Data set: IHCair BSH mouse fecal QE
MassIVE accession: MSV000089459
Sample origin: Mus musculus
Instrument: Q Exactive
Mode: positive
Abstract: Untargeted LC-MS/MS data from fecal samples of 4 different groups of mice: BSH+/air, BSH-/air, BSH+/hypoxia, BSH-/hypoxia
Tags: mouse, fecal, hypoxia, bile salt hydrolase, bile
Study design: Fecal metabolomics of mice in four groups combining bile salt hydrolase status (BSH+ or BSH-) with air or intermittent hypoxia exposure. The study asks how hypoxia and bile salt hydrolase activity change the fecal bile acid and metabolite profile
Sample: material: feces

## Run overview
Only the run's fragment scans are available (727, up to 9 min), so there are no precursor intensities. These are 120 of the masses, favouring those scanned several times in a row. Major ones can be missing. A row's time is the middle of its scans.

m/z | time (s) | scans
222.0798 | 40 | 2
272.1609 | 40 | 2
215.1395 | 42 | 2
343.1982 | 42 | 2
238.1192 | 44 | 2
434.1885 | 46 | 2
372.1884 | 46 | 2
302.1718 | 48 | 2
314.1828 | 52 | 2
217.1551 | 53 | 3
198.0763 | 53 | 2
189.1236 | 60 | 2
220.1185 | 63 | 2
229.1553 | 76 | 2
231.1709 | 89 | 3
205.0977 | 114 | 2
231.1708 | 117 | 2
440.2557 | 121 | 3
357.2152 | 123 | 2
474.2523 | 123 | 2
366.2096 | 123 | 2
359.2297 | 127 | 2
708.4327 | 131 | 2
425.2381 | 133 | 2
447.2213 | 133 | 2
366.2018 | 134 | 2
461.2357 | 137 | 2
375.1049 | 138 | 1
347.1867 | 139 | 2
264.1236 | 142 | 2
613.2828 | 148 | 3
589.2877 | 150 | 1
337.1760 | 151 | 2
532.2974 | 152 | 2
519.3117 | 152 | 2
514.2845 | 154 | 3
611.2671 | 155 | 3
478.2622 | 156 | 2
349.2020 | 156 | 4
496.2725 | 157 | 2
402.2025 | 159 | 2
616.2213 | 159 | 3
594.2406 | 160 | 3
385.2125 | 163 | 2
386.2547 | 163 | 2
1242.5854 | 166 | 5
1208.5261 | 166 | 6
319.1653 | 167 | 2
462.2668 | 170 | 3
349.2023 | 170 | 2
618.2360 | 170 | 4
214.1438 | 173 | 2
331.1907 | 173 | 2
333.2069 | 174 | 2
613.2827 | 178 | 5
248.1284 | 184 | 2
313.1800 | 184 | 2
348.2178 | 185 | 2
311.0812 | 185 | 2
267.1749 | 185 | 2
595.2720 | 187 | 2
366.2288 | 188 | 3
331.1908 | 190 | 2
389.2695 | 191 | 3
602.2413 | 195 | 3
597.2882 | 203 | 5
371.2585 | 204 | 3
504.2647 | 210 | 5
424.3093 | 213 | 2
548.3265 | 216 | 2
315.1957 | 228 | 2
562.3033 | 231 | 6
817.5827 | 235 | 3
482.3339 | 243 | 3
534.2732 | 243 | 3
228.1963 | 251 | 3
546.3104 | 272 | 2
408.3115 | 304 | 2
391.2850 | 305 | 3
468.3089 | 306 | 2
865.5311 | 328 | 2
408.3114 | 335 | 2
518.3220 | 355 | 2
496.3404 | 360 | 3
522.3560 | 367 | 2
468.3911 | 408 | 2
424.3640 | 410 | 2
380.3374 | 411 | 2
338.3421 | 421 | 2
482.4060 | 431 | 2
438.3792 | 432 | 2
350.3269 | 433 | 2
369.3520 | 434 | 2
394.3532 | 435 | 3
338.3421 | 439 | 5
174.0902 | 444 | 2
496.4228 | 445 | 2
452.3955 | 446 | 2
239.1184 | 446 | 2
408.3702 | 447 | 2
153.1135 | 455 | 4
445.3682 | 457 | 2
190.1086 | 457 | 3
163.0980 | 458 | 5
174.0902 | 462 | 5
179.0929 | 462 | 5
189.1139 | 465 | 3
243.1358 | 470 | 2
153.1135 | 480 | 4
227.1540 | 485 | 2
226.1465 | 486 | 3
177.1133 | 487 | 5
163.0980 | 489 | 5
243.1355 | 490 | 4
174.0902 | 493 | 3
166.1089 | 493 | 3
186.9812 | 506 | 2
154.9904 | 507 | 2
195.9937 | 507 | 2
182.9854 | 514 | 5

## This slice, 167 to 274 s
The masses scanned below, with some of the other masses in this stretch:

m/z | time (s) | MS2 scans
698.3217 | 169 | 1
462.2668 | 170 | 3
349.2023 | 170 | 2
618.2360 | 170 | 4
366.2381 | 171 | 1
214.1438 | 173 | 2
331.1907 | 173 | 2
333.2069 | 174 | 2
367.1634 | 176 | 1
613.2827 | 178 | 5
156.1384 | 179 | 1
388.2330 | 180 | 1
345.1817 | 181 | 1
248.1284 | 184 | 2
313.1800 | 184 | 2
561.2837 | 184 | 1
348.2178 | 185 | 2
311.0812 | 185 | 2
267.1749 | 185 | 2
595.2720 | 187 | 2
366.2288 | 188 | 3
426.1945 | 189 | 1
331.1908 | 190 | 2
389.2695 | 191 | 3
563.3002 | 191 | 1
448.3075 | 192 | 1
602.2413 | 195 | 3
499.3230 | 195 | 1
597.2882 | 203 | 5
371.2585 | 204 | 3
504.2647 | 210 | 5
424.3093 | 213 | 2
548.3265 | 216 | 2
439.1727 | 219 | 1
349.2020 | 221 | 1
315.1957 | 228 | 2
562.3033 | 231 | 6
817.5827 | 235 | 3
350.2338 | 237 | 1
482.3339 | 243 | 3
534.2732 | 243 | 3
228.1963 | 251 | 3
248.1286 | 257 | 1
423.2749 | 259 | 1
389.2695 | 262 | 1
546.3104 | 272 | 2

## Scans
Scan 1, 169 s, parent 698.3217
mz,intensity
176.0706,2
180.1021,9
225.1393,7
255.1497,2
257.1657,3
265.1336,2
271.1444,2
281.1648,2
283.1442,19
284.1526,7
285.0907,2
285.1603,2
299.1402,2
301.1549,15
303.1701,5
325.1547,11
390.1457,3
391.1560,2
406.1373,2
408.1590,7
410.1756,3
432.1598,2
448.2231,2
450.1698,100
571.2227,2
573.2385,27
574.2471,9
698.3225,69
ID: C35H48N5O8S+; most likely C35H47N5O8S as [M+H]+. No structure assigned.
Structure candidates for C35H47N5O8S [M+H]+, most likely first:
- 0.15 C=CC1=C(C)C(Cc2[nH]c(Cc3[nH]c(CC4NC(=O)C(CC)=C4C)c(C)c3CCC(=O)O)c(CCC(=O)NCCS(=O)(=O)O)c2C)NC1=O (in silico)
- 0.85 none of these
Peaks:
- 180.1021 = C10H14NO2+
- 284.1526 = C11H26NO5S+
- 303.1701 = C17H23N2O3+
- 408.1590 = C19H26N3O5S+
- 450.1698 = C21H28N3O6S+
- 573.2385 = C28H37N4O7S+
- 698.3225 = precursor

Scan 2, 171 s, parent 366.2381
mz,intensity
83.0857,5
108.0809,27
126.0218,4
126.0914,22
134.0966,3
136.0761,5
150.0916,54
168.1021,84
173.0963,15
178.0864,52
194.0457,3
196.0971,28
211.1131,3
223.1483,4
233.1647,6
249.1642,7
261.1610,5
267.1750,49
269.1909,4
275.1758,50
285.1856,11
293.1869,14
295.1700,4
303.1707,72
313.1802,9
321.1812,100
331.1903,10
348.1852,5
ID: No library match. Candidate ion formulas, none certain: C19H32N3O4+ 0.09. Mass differences fit C2H7N to 321.1812, C3H9NO2 to 275.1758. Low-mass fragments fit 150.0916 C9H12NO+, 126.0914 C7H12NO+, 108.0809 C7H10N+, 83.0857 C6H11+.

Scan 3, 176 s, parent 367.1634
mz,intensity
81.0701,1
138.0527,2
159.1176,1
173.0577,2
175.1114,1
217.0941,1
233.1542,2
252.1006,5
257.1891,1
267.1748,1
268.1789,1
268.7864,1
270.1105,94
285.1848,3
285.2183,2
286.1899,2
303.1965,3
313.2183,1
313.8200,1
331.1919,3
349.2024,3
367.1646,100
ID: C19H24N2NaO4+; most likely C19H24N2O4 as [M+Na]+. No structure assigned.
Structure candidates for C19H24N2O4 [M+Na]+, most likely first:
- 0.12 O=C(O)C1CCCN1C(=O)C1CCCN1C(=O)CCc1ccccc1 (in silico)
- 0.88 none of these
Peaks:
- 252.1006 = C14H15NNaO2+
- 270.1105 = C14H17NNaO3+ (C5H7NO lost)
- 367.1646 = precursor

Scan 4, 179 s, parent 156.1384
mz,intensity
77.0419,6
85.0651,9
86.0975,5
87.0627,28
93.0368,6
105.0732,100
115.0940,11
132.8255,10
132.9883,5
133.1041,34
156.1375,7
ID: The ion is C9H18NO+. Possibly formed in the source. Much of the strong signal is not assigned to this ion.

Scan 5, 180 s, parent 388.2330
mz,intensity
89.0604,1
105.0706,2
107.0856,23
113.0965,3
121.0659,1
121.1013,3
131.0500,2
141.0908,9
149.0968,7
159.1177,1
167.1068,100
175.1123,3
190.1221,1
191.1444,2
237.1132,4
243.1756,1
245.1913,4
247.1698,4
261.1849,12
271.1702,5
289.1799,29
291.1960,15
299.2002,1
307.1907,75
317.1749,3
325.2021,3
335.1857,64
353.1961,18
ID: C19H34NO7+; most likely C19H30O7 as [M+NH4]+. No structure assigned. This scan alone may not settle the call.
Peaks:
- 107.0856 = C8H11+
- 141.0908 = C8H13O2+
- 149.0968 = C10H13O+
- 167.1068 = C10H15O2+
- 247.1698 = C16H23O2+
- 261.1849 = C17H25O2+
- 271.1702 = C18H23O2+
- 289.1799 = C18H25O3+
- 291.1960 = C18H27O3+
- 307.1907 = C18H27O4+
- 335.1857 = C19H27O5+ (2 H2O + NH3 lost)
- 353.1961 = C19H29O6+ (H2O + NH3 lost)

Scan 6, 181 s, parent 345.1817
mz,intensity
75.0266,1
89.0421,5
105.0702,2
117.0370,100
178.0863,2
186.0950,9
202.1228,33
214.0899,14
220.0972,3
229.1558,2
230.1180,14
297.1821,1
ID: Ion formula probably C19H25N2O4+. Another ion of the same compound would help confirm this. Much of the strong signal is not assigned to this ion.

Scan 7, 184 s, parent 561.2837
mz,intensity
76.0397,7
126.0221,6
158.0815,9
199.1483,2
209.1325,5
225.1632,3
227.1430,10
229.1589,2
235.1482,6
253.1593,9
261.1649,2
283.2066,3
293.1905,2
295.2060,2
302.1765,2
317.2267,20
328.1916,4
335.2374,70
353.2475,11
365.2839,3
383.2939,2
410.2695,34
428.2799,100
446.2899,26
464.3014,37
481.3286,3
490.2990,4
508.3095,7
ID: C26H45N2O9S+; most likely C26H41NO9S as [M+NH4]+. No structure assigned. Likely class: Steroids and steroid derivatives.
Structure candidates for C26H41NO9S [M+NH4]+, most likely first:
- 0.10 CC(CCC(=O)NCC(=O)O)C1CCC2C3C(=O)CC4CC(OS(=O)(=O)O)CCC4(C)C3CC(O)C12C (in silico)
- 0.03 CC(CCC(=O)NCC(=O)O)C1CCC2C3C(=O)CC4CC(O)CCC4(C)C3CC(OS(=O)(=O)O)C12C (in silico)
- 0.87 none of these
Peaks:
- 76.0397 = C2H6NO2+
- 126.0221 = C2H8NO3S+
- 158.0815 = C7H12NO3+
- 227.1430 = C16H19O+
- 464.3014 = C26H42NO6+ (H3NO3S lost)

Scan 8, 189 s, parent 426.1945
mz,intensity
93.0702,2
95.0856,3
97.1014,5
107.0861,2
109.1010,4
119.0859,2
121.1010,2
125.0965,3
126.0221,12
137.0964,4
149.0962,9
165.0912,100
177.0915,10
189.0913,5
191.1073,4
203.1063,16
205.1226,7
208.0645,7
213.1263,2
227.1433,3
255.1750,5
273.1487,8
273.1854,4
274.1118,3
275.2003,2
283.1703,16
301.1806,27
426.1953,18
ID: C21H32NO6S+; most likely C21H31NO6S as [M+H]+. No structure assigned.
Peaks:
- 97.1014 = C7H13+
- 126.0221 = C2H8NO3S+
- 137.0964 = C9H13O+
- 149.0962 = C10H13O+
- 165.0912 = C10H13O2+
- 177.0915 = C11H13O2+
- 189.0913 = C12H13O2+
- 203.1063 = C13H15O2+
- 205.1226 = C13H17O2+
- 208.0645 = C7H14NO4S+
- 255.1750 = C18H23O+
- 273.1487 = C17H21O3+
- 283.1703 = C19H23O2+
- 301.1806 = C19H25O3+
- 426.1953 = precursor

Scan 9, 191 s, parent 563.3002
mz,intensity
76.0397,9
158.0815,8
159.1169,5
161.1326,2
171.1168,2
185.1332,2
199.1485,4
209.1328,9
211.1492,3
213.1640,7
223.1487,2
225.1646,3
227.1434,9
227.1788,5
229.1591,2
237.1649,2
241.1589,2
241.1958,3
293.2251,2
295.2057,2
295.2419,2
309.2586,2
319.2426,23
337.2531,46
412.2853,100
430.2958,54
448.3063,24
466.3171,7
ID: The ion is C26H47N2O9S+.

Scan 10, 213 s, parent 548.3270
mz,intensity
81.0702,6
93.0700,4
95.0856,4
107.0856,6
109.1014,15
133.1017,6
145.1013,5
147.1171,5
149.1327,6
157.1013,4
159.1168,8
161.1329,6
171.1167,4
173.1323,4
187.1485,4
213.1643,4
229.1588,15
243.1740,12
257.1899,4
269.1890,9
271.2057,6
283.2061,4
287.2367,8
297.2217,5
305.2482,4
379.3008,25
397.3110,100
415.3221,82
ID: C27H50NO8S+; most likely C27H46O8S as [M+NH4]+. No structure assigned.

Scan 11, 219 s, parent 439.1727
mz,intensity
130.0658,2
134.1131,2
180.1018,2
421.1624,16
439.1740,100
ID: Ion formula probably C23H28NaO7+. This scan alone may not settle the call.
Peaks:
- 421.1624 = C23H26NaO6+ (H2O lost)
- 439.1740 = precursor

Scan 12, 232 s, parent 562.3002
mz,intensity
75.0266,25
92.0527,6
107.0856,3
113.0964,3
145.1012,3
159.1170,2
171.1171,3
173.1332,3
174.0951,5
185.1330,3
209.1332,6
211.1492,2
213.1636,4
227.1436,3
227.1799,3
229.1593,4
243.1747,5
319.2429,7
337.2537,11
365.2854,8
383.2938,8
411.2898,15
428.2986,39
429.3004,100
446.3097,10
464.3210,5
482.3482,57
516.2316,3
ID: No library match. Candidate ion formulas, none certain: C25H49NNaO9S+ 0.09.

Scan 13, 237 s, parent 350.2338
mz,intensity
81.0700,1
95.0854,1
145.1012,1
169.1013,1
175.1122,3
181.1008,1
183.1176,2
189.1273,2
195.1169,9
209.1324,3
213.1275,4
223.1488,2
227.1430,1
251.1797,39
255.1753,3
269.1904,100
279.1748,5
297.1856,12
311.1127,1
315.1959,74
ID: [M+NH4]+ of C20H28O4; a weak lead is CC(C)(O)c1ccc2c(c1)C(O)CC1C(C)(C(=O)O)CCCC21C or something close to it.
Structure candidates for C20H28O4 [M+NH4]+, most likely first:
- 0.27 CC(C)(O)c1ccc2c(c1)C(O)CC1C(C)(C(=O)O)CCCC21C
- 0.12 CC(CO)c1ccc2c(c1)C(O)CC1C(C)(C(=O)O)CCCC21C
- 0.05 1beta,7beta-Dihydroxydehydroabietic acid, CC(C)c1ccc2c(c1)C(O)CC1C(C)(C(=O)O)CCC(O)C21C
- 0.03 CC(C)(O)c1ccc2c(c1)CCC1C(C)(C(=O)O)CCC(O)C21C
- 0.03 CC(O)(CO)c1ccc2c(c1)CCC1C(C)(C(=O)O)CCCC21C
- 0.50 none of these
Peaks:
- 251.1797 = C19H23+
- 269.1904 = C19H25O+
- 279.1748 = C20H23O+
- 297.1856 = C20H25O2+ (2 H2O + NH3 lost)
- 315.1959 = C20H27O3+ (H2O + NH3 lost)

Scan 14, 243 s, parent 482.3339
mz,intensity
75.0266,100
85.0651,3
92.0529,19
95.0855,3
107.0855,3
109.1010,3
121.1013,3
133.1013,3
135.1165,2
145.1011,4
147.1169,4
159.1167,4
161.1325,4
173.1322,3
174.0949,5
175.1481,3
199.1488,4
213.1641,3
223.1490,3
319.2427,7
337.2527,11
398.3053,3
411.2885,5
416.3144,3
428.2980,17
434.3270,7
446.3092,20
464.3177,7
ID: Tentatively CSCCNC(=O)CCC(C)C1CCC2C3C(O)C(O)C4CC(O)CCC4(C)C3CCC12C (C27H47NO4S, [M+H]+). Likely class: Steroids and steroid derivatives.
Structure candidates for C27H47NO4S [M+H]+, most likely first:
- 0.57 CSCCNC(=O)CCC(C)C1CCC2C3C(O)C(O)C4CC(O)CCC4(C)C3CCC12C
- 0.17 CSCCNC(=O)CCC(C)C1CCC2C3C(O)CC4CC(O)CCC4(C)C3CC(O)C12C
- 0.26 none of these
Peaks:
- 75.0266 = C3H7S+
- 92.0529 = C3H10NS+
- 147.1169 = C11H15+
- 159.1167 = C12H15+
- 161.1325 = C12H17+
- 174.0949 = C8H16NOS+
- 319.2427 = C24H31+
- 337.2527 = C24H33O+
- 428.2980 = C27H42NOS+ (3 H2O lost)
- 434.3270 = C26H44NO4+ (CH4S lost)
- 446.3092 = C27H44NO2S+ (2 H2O lost)
- 464.3177 = C27H46NO3S+ (H2O lost)

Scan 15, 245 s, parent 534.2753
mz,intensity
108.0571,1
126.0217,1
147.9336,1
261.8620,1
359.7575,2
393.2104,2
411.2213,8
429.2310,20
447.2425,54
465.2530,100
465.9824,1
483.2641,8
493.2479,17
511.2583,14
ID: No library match. Candidate ion formulas, none certain: C25H44NO9S+ 0.09.

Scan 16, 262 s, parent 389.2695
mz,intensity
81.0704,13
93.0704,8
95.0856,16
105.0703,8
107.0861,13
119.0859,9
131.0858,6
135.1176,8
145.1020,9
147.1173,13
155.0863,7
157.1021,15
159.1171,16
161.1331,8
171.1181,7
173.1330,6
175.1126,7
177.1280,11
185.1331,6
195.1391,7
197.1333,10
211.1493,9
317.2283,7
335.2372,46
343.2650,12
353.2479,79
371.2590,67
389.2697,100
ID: C24H37O4+; most likely C24H40O6 as [M+H-2H2O]+. No structure assigned. Likely class: Steroids and steroid derivatives. This scan alone may not settle the call.
Structure candidates, most likely first:
- 0.09 3beta,7alpha,12alpha-Trihydroxychol-5-en-24-oic Acid, CC(CCC(=O)O)C1CCC2C3C(O)C=C4CC(O)CCC4(C)C3CC(O)C12C as [M+H-H2O]+
- 0.04 CC(CCC(=O)O)C1CCC2C3C(O)C(O)C4CC(O)CCC4(C)C3CC(O)C12C as [M+H-2H2O]+
- 0.03 CC(CCC(=O)O)C1CCC2C3C(=O)C(O)C4CC(O)CCC4(C)C3CCC12C as [M+H-H2O]+
- 0.84 none of these
Peaks:
- 81.0704 = C6H9+
- 93.0704 = C7H9+
- 95.0856 = C7H11+
- 105.0703 = C8H9+
- 107.0861 = C8H11+
- 119.0859 = C9H11+
- 131.0858 = C10H11+
- 135.1176 = C10H15+
- 145.1020 = C11H13+
- 147.1173 = C11H15+
- 155.0863 = C12H11+
- 157.1021 = C12H13+
- 159.1171 = C12H15+
- 161.1331 = C12H17+
- 173.1330 = C13H17+
- 175.1126 = C12H15O+
- 177.1280 = C12H17O+
- 185.1331 = C14H17+
- 195.1391 = C12H19O2+
- 197.1333 = C15H17+
- 211.1493 = C16H19+
- 317.2283 = C24H29+
- 335.2372 = C24H31O+ (3 H2O lost)
- 343.2650 = C23H35O2+ (CH2O2 lost)
- 353.2479 = C24H33O2+ (2 H2O lost)
- 371.2590 = C24H35O3+ (H2O lost)
- 389.2697 = precursor

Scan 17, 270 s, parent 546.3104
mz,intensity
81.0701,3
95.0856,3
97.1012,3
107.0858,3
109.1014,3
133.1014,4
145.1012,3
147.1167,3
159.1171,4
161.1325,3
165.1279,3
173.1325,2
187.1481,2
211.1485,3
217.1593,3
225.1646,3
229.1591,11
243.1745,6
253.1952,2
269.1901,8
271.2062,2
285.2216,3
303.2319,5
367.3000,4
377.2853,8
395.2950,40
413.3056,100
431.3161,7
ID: Ion formula probably C27H48NO8S+.

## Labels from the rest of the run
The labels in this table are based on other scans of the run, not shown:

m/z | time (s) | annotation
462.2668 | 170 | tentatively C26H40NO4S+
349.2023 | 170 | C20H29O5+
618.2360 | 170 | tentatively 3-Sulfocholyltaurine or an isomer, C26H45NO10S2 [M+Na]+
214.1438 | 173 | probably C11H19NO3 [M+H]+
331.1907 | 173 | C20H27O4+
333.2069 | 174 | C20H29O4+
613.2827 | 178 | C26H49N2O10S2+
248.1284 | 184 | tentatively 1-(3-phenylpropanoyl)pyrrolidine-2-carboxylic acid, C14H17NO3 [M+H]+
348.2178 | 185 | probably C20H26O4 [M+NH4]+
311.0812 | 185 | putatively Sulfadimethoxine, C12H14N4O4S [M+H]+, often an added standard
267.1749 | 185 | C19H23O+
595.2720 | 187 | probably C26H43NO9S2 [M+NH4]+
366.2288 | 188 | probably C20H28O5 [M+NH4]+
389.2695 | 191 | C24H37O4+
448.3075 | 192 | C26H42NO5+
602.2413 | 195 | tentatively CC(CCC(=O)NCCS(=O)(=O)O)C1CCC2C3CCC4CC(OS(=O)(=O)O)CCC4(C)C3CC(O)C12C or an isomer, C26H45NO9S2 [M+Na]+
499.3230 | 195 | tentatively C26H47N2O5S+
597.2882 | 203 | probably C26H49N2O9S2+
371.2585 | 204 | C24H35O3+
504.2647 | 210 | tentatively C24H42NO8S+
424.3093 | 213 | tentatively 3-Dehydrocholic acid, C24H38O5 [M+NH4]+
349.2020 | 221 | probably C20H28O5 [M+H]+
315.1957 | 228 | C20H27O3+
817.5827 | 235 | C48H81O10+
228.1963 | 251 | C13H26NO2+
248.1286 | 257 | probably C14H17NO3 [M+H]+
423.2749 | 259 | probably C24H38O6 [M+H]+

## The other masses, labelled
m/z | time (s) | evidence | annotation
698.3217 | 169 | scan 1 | probably C35H47N5O8S [M+H]+
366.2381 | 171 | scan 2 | unknown
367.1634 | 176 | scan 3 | probably C19H24N2O4 [M+Na]+
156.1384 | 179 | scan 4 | probably C9H18NO+ (the spectrum may be mixed)
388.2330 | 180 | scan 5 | probably C19H30O7 [M+NH4]+
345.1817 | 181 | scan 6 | tentatively C19H25N2O4+ (the spectrum may be mixed)
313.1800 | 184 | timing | probably [M+H-2H2O]+ of the molecule that gives 366.2288 (C20H28O5)
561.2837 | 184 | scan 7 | probably C26H41NO9S [M+NH4]+
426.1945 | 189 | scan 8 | probably C21H31NO6S [M+H]+
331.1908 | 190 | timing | probably [M+H-H2O]+ of the molecule that gives 366.2288 (C20H28O5)
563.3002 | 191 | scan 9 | probably C26H47N2O9S+
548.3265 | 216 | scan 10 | probably C27H46O8S [M+NH4]+
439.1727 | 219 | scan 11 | tentatively C23H28NaO7+
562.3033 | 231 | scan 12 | unknown
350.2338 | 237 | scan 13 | tentatively CC(C)(O)c1ccc2c(c1)C(O)CC1C(C)(C(=O)O)CCCC21C or an isomer, C20H28O4 [M+NH4]+
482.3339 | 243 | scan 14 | tentatively CSCCNC(=O)CCC(C)C1CCC2C3C(O)C(O)C4CC(O)CCC4(C)C3CCC12C, C27H47NO4S [M+H]+
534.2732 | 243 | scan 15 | unknown
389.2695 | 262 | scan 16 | probably C24H40O6 [M+H-2H2O]+
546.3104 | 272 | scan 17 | tentatively C27H48NO8S+

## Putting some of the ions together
- At 188 s, 3 masses probably come from one molecule, C20H28O5: 366.2288 [M+NH4]+, 331.1908 [M+H-H2O]+ and 313.1800 [M+H-2H2O]+.